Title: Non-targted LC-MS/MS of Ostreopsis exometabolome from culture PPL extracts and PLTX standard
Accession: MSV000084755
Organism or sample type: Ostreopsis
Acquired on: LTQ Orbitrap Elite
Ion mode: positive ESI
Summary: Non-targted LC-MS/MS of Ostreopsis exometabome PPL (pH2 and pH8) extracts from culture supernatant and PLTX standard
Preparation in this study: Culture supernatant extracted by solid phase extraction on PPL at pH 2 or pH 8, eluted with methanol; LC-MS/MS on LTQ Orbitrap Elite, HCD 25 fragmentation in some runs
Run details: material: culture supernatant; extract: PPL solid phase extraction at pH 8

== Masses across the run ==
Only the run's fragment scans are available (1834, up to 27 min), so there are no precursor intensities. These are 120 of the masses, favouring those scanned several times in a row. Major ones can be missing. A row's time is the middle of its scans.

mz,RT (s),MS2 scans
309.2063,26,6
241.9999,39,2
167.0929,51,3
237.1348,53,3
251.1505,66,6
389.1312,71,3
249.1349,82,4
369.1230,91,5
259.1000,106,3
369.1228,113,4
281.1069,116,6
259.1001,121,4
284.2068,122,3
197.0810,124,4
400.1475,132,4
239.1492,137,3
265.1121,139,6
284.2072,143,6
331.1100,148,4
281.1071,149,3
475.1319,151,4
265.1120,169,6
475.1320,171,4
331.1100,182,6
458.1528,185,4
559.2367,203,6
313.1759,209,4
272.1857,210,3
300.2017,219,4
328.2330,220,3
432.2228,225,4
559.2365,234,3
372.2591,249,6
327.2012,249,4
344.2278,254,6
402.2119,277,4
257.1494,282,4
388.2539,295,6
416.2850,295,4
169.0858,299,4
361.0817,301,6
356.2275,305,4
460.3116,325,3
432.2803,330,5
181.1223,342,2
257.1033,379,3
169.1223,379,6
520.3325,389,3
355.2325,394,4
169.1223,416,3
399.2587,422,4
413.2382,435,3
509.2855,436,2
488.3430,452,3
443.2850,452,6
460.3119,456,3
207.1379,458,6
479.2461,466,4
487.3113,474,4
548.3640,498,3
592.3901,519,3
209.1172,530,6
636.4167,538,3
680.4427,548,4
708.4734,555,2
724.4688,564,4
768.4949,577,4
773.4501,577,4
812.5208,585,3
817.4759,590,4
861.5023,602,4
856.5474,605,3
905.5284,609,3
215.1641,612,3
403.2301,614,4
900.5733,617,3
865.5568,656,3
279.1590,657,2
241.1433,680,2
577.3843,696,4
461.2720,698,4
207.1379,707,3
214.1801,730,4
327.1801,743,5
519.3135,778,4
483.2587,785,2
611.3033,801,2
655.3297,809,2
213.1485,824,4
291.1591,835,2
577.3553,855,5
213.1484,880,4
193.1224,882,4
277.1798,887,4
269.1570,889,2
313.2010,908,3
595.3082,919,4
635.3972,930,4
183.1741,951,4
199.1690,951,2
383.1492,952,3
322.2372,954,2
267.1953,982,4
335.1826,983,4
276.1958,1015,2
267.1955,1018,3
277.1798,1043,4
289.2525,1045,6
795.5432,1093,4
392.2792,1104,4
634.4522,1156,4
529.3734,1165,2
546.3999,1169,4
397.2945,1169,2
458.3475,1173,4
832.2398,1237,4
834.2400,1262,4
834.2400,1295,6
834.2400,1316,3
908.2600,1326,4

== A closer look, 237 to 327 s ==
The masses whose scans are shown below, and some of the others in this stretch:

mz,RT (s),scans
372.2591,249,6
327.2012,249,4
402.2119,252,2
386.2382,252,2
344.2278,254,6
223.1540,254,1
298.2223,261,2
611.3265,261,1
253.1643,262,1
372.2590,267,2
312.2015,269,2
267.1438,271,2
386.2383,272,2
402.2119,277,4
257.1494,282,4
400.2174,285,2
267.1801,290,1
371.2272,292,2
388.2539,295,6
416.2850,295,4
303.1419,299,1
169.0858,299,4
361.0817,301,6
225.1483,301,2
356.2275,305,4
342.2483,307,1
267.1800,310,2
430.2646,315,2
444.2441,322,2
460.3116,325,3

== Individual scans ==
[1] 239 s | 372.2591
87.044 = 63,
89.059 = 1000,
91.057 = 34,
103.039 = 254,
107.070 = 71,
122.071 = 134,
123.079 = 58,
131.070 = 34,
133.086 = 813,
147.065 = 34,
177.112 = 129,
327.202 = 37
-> Ion C16H38NO8+, likely [M+NH4]+ of C16H34O8; structure open. Confidence 0.80.
Candidates for C16H34O8 [M+NH4]+, with the chance of each: CCOCCOCCOCCOCCOCCOCCOCCO 0.13 | none of these 0.87
Assigned peaks: m/z 87.044 C4H7O2+ | m/z 89.059 C4H9O2+ | m/z 103.039 C4H7O3+ | m/z 107.070 C4H11O3+ | m/z 133.086 C6H13O3+ | m/z 177.112 C8H17O4+

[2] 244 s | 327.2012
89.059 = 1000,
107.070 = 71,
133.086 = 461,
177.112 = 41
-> heptaethylene glycol, OCCOCCOCCOCCOCCOCCOCCO; C14H30O8, [M+H]+. No standard was run. Confidence 0.91.
Candidates for C14H30O8 [M+H]+, with the chance of each: heptaethylene glycol, OCCOCCOCCOCCOCCOCCOCCO 0.91 | none of these 0.09
Assigned peaks: m/z 89.059 C4H9O2+ (*CCOCCO) | m/z 107.070 C4H11O3+ (*OCCOCCO) | m/z 133.086 C6H13O3+ (*CCOCCOCCO) | m/z 177.112 C8H17O4+ (*CCOCCOCCOCCO)

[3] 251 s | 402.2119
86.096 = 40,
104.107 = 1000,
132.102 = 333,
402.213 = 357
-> Level 4: C19H32NO8+.

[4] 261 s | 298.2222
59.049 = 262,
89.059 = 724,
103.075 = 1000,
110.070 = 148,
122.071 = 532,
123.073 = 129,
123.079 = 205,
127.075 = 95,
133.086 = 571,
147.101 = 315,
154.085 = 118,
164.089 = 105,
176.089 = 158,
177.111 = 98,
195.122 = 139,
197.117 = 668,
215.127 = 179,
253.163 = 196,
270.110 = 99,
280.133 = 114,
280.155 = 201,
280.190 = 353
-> By mass alone: 122.071 C6H8N3+, 89.059 C4H9O2+, 59.049 C3H7O+. Commonly read as 89.059 (polyethylene glycol unit), though other structures fit. No confident formula. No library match.

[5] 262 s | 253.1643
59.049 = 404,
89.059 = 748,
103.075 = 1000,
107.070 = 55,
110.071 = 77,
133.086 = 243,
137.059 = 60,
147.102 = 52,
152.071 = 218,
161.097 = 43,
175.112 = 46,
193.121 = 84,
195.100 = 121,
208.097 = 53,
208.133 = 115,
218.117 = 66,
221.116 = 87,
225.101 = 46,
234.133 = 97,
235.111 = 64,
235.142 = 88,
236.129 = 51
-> Ion C11H25O6+, likely [M+H]+ of C11H24O6; structure open. Confidence 0.99.
Candidates for C11H24O6 [M+H]+, with the chance of each: 2,5,8,11,14-Pentaoxahexadecan-16-ol, COCCOCCOCCOCCOCCO 0.31 | COCCOCCOCOCCOCCOC 0.11 | none of these 0.58
Assigned peaks: m/z 59.049 C3H7O+ | m/z 89.059 C4H9O2+ | m/z 103.075 C5H11O2+ | m/z 107.070 C4H11O3+ | m/z 133.086 C6H13O3+ | m/z 137.059 C8H9O2+ | m/z 147.102 C7H15O3+

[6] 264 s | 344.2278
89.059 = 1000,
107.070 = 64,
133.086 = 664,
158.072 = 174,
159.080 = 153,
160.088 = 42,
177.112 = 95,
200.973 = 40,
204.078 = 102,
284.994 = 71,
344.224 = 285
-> This mass peaks at the same time as that of scan 2, and the two masses fit one molecule, C14H30O8, as [M+H]+ there and [M+NH4]+ here. heptaethylene glycol, OCCOCCOCCOCCOCCOCCOCCO; C14H30O8, [M+NH4]+. No standard was run. Confidence 0.92.
Candidates for C14H30O8 [M+NH4]+, with the chance of each: heptaethylene glycol, OCCOCCOCCOCCOCCOCCOCCO 0.92 | none of these 0.08
Assigned peaks: m/z 89.059 C4H9O2+ (*CCOCCO) | m/z 107.070 C4H11O3+ (*OCCOCCO) | m/z 133.086 C6H13O3+ (*CCOCCOCCO) | m/z 158.072 C11H10O+• | m/z 159.080 C11H11O+ | m/z 177.112 C8H17O4+ (*CCOCCOCCOCCO) | m/z 344.224 C14H34NO8+ (precursor)

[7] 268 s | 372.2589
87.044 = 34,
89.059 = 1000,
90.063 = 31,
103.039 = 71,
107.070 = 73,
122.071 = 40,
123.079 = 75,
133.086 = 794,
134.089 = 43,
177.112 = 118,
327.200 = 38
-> Ion C16H38NO8+, likely [M+NH4]+ of C16H34O8; structure open. Confidence 0.98.
Assigned peaks: m/z 89.059 C4H9O2+ | m/z 103.039 C4H7O3+ | m/z 107.070 C4H11O3+ | m/z 133.086 C6H13O3+ | m/z 177.112 C8H17O4+

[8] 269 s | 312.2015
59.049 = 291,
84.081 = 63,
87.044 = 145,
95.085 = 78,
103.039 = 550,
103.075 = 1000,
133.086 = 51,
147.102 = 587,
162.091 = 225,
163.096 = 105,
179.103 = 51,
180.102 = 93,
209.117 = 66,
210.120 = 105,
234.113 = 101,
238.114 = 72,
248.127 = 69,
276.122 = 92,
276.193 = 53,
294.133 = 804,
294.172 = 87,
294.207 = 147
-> Tentative composition C13H30NO7+. This scan alone may not settle the call. Confidence 0.84.
Assigned peaks: m/z 59.049 C3H7O+ | m/z 87.044 C4H7O2+ | m/z 95.085 C7H11+ | m/z 103.039 C4H7O3+ | m/z 103.075 C5H11O2+ | m/z 133.086 C6H13O3+ | m/z 147.102 C7H15O3+ | m/z 162.091 C10H12NO+ | m/z 180.102 C10H14NO2+ | m/z 209.117 C12H17O3+

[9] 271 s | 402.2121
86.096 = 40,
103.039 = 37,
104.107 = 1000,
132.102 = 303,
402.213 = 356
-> By mass alone: 132.102 C6H14NO2+, 104.107 C5H14NO+. Commonly read as 104.107 (choline), though other structures fit. No confident formula. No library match.

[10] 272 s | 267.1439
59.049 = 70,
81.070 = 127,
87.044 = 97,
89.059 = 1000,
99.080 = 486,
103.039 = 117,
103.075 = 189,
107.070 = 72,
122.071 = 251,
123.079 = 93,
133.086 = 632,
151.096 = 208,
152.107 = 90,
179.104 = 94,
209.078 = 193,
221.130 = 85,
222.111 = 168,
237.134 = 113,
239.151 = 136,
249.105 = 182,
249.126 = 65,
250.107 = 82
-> Tentative composition C11H23O7+. Confidence 0.60.
Assigned peaks: m/z 59.049 C3H7O+ | m/z 81.070 C6H9+ | m/z 87.044 C4H7O2+ | m/z 89.059 C4H9O2+ | m/z 99.080 C6H11O+ | m/z 103.039 C4H7O3+ | m/z 103.075 C5H11O2+ | m/z 107.070 C4H11O3+ | m/z 133.086 C6H13O3+ | m/z 151.096 C6H15O4+ | m/z 237.134 C10H21O6+ loss of CH2O

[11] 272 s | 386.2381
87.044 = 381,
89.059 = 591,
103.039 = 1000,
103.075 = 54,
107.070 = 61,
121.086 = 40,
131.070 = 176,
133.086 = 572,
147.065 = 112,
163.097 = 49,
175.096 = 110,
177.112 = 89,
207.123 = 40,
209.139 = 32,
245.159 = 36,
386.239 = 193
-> Ion C16H36NO9+, likely [M+NH4]+ of C16H32O9; structure open. Confidence 0.98. Class: Carboxylic acids and derivatives.
Candidates for C16H32O9 [M+NH4]+, with the chance of each: CCOC(=O)COCCOCCOCCOCCOCCOCCO 0.47 | COC(=O)CCOCCOCCOCCOCCOCCOCCO 0.04 | OCCOCCOCCOC=COCCOCCOCCOCCO (in silico) 0.03 | none of these 0.46
Assigned peaks: m/z 87.044 C4H7O2+ | m/z 89.059 C4H9O2+ | m/z 103.039 C4H7O3+ | m/z 103.075 C5H11O2+ | m/z 107.070 C4H11O3+ | m/z 131.070 C6H11O3+ | m/z 133.086 C6H13O3+ | m/z 147.065 C6H11O4+ | m/z 163.097 C7H15O4+ | m/z 175.096 C8H15O4+ | m/z 177.112 C8H17O4+ | m/z 386.239 C16H36NO9+ (precursor)

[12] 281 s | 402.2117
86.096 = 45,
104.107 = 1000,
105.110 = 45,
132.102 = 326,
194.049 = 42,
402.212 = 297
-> By mass alone: 132.102 C6H14NO2+, 104.107 C5H14NO+. Commonly read as 104.107 (choline), though other structures fit. Ranked ion formulas (unconfirmed): C19H32NO8+, score 0.84. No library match.

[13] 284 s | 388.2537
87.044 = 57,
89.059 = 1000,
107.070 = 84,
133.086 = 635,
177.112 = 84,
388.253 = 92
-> Octaethylene glycol, OCCOCCOCCOCCOCCOCCOCCOCCO; C16H34O9, [M+NH4]+. No standard was run. Confidence 0.91. Class: Organooxygen compounds.
Candidates for C16H34O9 [M+NH4]+, with the chance of each: Octaethylene glycol, OCCOCCOCCOCCOCCOCCOCCOCCO 0.91 | none of these 0.09
Assigned peaks: m/z 87.044 C4H7O2+ | m/z 89.059 C4H9O2+ (*CCOCCO) | m/z 107.070 C4H11O3+ (*OCCOCCO) | m/z 133.086 C6H13O3+ (*CCOCCOCCO) | m/z 177.112 C8H17O4+ (*CCOCCOCCOCCO) | m/z 388.253 C16H38NO9+ (precursor)

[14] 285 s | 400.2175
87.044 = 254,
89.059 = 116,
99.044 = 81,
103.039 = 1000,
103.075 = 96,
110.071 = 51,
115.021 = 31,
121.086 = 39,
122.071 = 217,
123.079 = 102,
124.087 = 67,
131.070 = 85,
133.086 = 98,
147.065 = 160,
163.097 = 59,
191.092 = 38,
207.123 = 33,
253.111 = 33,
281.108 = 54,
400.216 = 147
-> By mass alone: 147.065 C6H11O4+, 133.086 C6H13O3+, 131.070 C6H11O3+, 122.071 C6H8N3+, 110.071 C5H8N3+, 103.075 C5H11O2+, 103.039 C4H7O3+, 99.044 C5H7O2+, 89.059 C4H9O2+, 87.044 C4H7O2+. Ranked ion formulas (unconfirmed): C16H34NO10+, score 0.47. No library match.

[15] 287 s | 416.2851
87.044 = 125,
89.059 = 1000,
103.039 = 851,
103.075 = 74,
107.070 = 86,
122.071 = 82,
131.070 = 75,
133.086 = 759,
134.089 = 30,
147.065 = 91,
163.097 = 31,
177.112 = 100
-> Ion C18H42NO9+, likely [M+NH4]+ of C18H38O9; structure open. Confidence 0.75.
Assigned peaks: m/z 87.044 C4H7O2+ | m/z 89.059 C4H9O2+ | m/z 103.039 C4H7O3+ | m/z 103.075 C5H11O2+ | m/z 107.070 C4H11O3+ | m/z 131.070 C6H11O3+ | m/z 133.086 C6H13O3+ | m/z 147.065 C6H11O4+ | m/z 177.112 C8H17O4+

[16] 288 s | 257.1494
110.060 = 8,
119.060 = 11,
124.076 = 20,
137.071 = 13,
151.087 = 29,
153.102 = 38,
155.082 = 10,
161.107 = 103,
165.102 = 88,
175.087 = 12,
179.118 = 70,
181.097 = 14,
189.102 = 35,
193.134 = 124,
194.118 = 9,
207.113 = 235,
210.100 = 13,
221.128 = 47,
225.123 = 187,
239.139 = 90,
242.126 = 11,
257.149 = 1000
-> Ion C12H21N2O4+, likely [M+H]+ of C12H20N2O4; structure open. Confidence 0.99.
Assigned peaks: m/z 119.060 C7H7N2+ | m/z 124.076 C7H10NO+ | m/z 137.071 C7H9N2O+ | m/z 151.087 C8H11N2O+ | m/z 153.102 C8H13N2O+ | m/z 155.082 C7H11N2O2+ | m/z 161.107 C10H13N2+ | m/z 165.102 C9H13N2O+ loss of C3H8O3 | m/z 175.087 C10H11N2O+ | m/z 179.118 C10H15N2O+ loss of C2H6O3 | m/z 181.097 C9H13N2O2+ loss of C3H8O2 | m/z 189.102 C11H13N2O+ | m/z 193.134 C11H17N2O+ loss of CH2O2 + H2O | m/z 207.113 C11H15N2O2+ | m/z 221.128 C12H17N2O2+ loss of 2 H2O | m/z 225.123 C11H17N2O3+ loss of CH4O | m/z 239.139 C12H19N2O3+ loss of H2O | m/z 257.149 C12H21N2O4+ (precursor)

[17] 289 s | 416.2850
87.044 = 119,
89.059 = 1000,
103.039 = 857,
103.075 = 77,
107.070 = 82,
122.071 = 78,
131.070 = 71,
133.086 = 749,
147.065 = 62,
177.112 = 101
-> Ion C18H42NO9+, likely [M+NH4]+ of C18H38O9; structure open. Confidence 0.76.
Assigned peaks: m/z 87.044 C4H7O2+ | m/z 89.059 C4H9O2+ | m/z 103.039 C4H7O3+ | m/z 103.075 C5H11O2+ | m/z 107.070 C4H11O3+ | m/z 131.070 C6H11O3+ | m/z 133.086 C6H13O3+ | m/z 147.065 C6H11O4+ | m/z 177.112 C8H17O4+

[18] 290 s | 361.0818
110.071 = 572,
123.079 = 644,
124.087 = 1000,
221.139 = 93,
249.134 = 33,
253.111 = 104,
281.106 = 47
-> By mass alone: 124.087 C6H10N3+, 110.071 C5H8N3+. Commonly read as 110.071 (histidine immonium), though other structures fit. Ranked ion formulas (unconfirmed): C12H17N4O7S+, score 0.13. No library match.

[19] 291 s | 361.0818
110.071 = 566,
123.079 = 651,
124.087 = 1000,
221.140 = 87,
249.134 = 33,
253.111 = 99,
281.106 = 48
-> By mass alone: 124.087 C6H10N3+, 110.071 C5H8N3+. Commonly read as 110.071 (histidine immonium), though other structures fit. Ranked ion formulas (unconfirmed): C12H17N4O7S+, score 0.12. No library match.

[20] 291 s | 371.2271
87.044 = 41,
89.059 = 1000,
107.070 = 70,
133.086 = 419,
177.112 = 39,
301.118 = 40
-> Appears at about the same time as scan 13, and together they fit one molecule, C16H34O9, as [M+NH4]+ there and [M+H]+ here. Octaethylene glycol, OCCOCCOCCOCCOCCOCCOCCOCCO; C16H34O9, [M+H]+. No standard was run. Confidence 0.92.
Candidates for C16H34O9 [M+H]+, with the chance of each: Octaethylene glycol, OCCOCCOCCOCCOCCOCCOCCOCCO 0.92 | none of these 0.08
Assigned peaks: m/z 87.044 C4H7O2+ | m/z 89.059 C4H9O2+ (*CCOCCO) | m/z 107.070 C4H11O3+ (*OCCOCCO) | m/z 133.086 C6H13O3+ (*CCOCCOCCO)

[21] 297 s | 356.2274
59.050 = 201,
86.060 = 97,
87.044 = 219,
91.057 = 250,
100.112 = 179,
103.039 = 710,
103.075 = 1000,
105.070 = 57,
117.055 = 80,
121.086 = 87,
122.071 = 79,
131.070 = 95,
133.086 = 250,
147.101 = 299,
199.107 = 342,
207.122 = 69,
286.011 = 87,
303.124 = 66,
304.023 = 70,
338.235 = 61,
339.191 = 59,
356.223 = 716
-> By mass alone: 147.101 C7H15O3+, 133.086 C6H13O3+, 131.070 C6H11O3+, 122.071 C6H8N3+, 121.086 C5H13O3+, 117.055 C5H9O3+, 105.070 C8H9+, 103.075 C5H11O2+, 103.039 C4H7O3+, 100.112 C6H14N+, 87.044 C4H7O2+, 86.060 C4H8NO+, 59.050 C3H7O+. Commonly read as 133.086 (polyethylene glycol unit), though other structures fit. No confident formula. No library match.

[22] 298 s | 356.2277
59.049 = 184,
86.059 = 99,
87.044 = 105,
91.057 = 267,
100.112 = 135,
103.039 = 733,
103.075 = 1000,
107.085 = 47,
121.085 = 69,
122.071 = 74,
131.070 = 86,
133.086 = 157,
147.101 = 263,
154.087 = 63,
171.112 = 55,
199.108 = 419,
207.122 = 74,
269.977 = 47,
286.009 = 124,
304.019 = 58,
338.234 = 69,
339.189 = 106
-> By mass alone: 171.112 C8H15N2O2+, 154.087 C8H12NO2+, 147.101 C7H15O3+, 133.086 C6H13O3+, 122.071 C6H8N3+, 121.085 C5H13O3+, 103.075 C5H11O2+, 103.039 C4H7O3+, 100.112 C6H14N+, 87.044 C4H7O2+, 86.059 C4H8NO+, 59.049 C3H7O+. Commonly read as 133.086 (polyethylene glycol unit), though other structures fit. No confident formula. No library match.

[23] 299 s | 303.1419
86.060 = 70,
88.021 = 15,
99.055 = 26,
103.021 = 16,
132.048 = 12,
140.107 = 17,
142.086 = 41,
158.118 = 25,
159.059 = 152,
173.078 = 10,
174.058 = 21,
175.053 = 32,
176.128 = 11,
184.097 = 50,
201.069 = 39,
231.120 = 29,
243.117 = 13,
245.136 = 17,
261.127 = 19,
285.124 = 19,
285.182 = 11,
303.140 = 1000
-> By mass alone: 158.118 C8H16NO2+, 142.086 C7H12NO2+, 140.107 C8H14NO+, 99.055 C4H7N2O+, 86.060 C4H8NO+. No confident formula. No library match.

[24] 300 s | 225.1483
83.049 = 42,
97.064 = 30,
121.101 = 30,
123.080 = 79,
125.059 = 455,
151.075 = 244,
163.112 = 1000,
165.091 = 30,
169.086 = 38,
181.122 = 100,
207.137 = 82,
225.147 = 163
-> Composition C13H21O3+; not identified further. Confidence 1.00.
Assigned peaks: m/z 83.049 C5H7O+ | m/z 123.080 C8H11O+ | m/z 125.059 C7H9O2+ | m/z 151.075 C9H11O2+ loss of C4H10O | m/z 163.112 C11H15O+ loss of C2H6O2 | m/z 181.122 C11H17O2+ loss of C2H4O | m/z 207.137 C13H19O2+ loss of H2O | m/z 225.147 C13H21O3+ (precursor)

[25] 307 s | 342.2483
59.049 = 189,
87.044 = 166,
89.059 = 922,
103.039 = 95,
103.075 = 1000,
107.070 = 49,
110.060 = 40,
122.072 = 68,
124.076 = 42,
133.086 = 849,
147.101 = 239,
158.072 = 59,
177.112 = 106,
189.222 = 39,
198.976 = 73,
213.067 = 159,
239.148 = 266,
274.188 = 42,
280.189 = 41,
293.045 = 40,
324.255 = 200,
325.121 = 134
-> Ion C15H36NO7+, likely [M+NH4]+ of C15H32O7; structure open. Confidence 0.86. Class: Organooxygen compounds.
Candidates for C15H32O7 [M+NH4]+, with the chance of each: CC(CO)OCC(C)OCC(C)OCCOCCOCCO (in silico) 0.06 | CC(O)COC(C)COC(C)COCCOCCOCCO (in silico) 0.06 | CCOCCOCCOCCOCCOCCOCCOC 0.06 | none of these 0.82
Assigned peaks: m/z 59.049 C3H7O+ | m/z 87.044 C4H7O2+ | m/z 89.059 C4H9O2+ | m/z 103.039 C4H7O3+ | m/z 103.075 C5H11O2+ | m/z 107.070 C4H11O3+ | m/z 133.086 C6H13O3+ | m/z 147.101 C7H15O3+ | m/z 177.112 C8H17O4+ | m/z 239.148 C10H23O6+

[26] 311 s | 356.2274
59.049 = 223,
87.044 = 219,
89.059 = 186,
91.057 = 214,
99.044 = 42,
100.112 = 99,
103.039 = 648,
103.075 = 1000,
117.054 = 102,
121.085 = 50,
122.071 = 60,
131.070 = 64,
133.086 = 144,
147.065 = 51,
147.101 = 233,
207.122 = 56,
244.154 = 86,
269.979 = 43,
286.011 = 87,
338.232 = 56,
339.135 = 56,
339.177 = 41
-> Ranked ion formulas (unconfirmed): C15H34NO8+, score 0.76. If C15H34NO8+: fragments: 244.154 C12H22NO4+, 207.122 C9H19O5+, 147.101 C7H15O3+, 147.065 C6H11O4+, 133.086 C6H13O3+, 131.070 C6H11O3+, 121.085 C5H13O3+, 117.054 C5H9O3+, 103.075 C5H11O2+, 103.039 C4H7O3+, 99.044 C5H7O2+, 89.059 C4H9O2+, 87.044 C4H7O2+, 59.049 C3H7O+. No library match.

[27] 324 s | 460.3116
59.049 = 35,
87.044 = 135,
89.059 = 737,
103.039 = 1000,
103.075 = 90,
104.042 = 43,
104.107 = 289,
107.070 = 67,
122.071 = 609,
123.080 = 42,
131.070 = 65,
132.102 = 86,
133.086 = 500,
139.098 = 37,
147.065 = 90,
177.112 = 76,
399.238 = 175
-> Tentative composition C20H46NO10+. Confidence 0.76.
Assigned peaks: m/z 87.044 C4H7O2+ | m/z 89.059 C4H9O2+ | m/z 103.039 C4H7O3+ | m/z 103.075 C5H11O2+ | m/z 107.070 C4H11O3+ | m/z 123.080 C8H11O+ | m/z 131.070 C6H11O3+ | m/z 133.086 C6H13O3+ | m/z 147.065 C6H11O4+ | m/z 177.112 C8H17O4+

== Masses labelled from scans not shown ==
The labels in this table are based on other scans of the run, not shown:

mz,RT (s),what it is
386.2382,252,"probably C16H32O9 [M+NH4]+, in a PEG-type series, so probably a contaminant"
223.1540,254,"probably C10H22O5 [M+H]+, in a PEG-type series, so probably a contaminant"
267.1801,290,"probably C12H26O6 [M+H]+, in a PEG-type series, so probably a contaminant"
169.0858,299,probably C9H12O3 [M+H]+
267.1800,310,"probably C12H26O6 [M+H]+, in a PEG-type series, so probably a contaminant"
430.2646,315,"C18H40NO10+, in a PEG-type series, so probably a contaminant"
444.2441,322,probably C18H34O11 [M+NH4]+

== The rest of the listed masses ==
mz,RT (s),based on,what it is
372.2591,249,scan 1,"probably C16H34O8 [M+NH4]+, in a PEG-type series, so probably a contaminant"
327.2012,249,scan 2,"heptaethylene glycol, C14H30O8 [M+H]+, usually a lab contaminant"
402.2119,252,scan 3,C19H32NO8+
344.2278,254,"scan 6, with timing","probably [M+NH4]+ of the molecule that gives 327.2012 (heptaethylene glycol), usually a lab contaminant"
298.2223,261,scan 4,unassigned
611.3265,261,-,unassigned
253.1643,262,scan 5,probably C11H24O6 [M+H]+
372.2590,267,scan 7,"probably C16H34O8 [M+NH4]+, in a PEG-type series, so probably a contaminant"
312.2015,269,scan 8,tentatively C13H30NO7+
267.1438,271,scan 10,tentatively C11H23O7+
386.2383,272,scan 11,"probably C16H32O9 [M+NH4]+, in a PEG-type series, so probably a contaminant"
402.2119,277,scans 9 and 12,unassigned
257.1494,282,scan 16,probably C12H20N2O4 [M+H]+
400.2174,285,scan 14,unassigned
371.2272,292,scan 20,"Octaethylene glycol, C16H34O9 [M+H]+, usually a lab contaminant"
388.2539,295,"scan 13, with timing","probably [M+NH4]+ of the molecule that gives 371.2272 (Octaethylene glycol), usually a lab contaminant"
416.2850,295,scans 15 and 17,"probably C18H38O9 [M+NH4]+, in a PEG-type series, so probably a contaminant"
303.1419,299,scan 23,unassigned
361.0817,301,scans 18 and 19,unassigned
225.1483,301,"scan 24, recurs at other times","C13H21O3+ (perhaps background, or a peak's tail)"
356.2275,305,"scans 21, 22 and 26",unassigned
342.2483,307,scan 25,probably C15H32O7 [M+NH4]+
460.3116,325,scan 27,"tentatively C20H46NO10+, in a PEG-type series, so probably a contaminant"

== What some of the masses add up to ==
- At 249 s, 2 masses probably come from one molecule, heptaethylene glycol (C14H30O8), usually a lab contaminant: 327.2012 [M+H]+ and 344.2278 [M+NH4]+.
- At 292 s, 2 masses probably come from one molecule, Octaethylene glycol (C16H34O9), usually a lab contaminant: 371.2272 [M+H]+ and 388.2539 [M+NH4]+.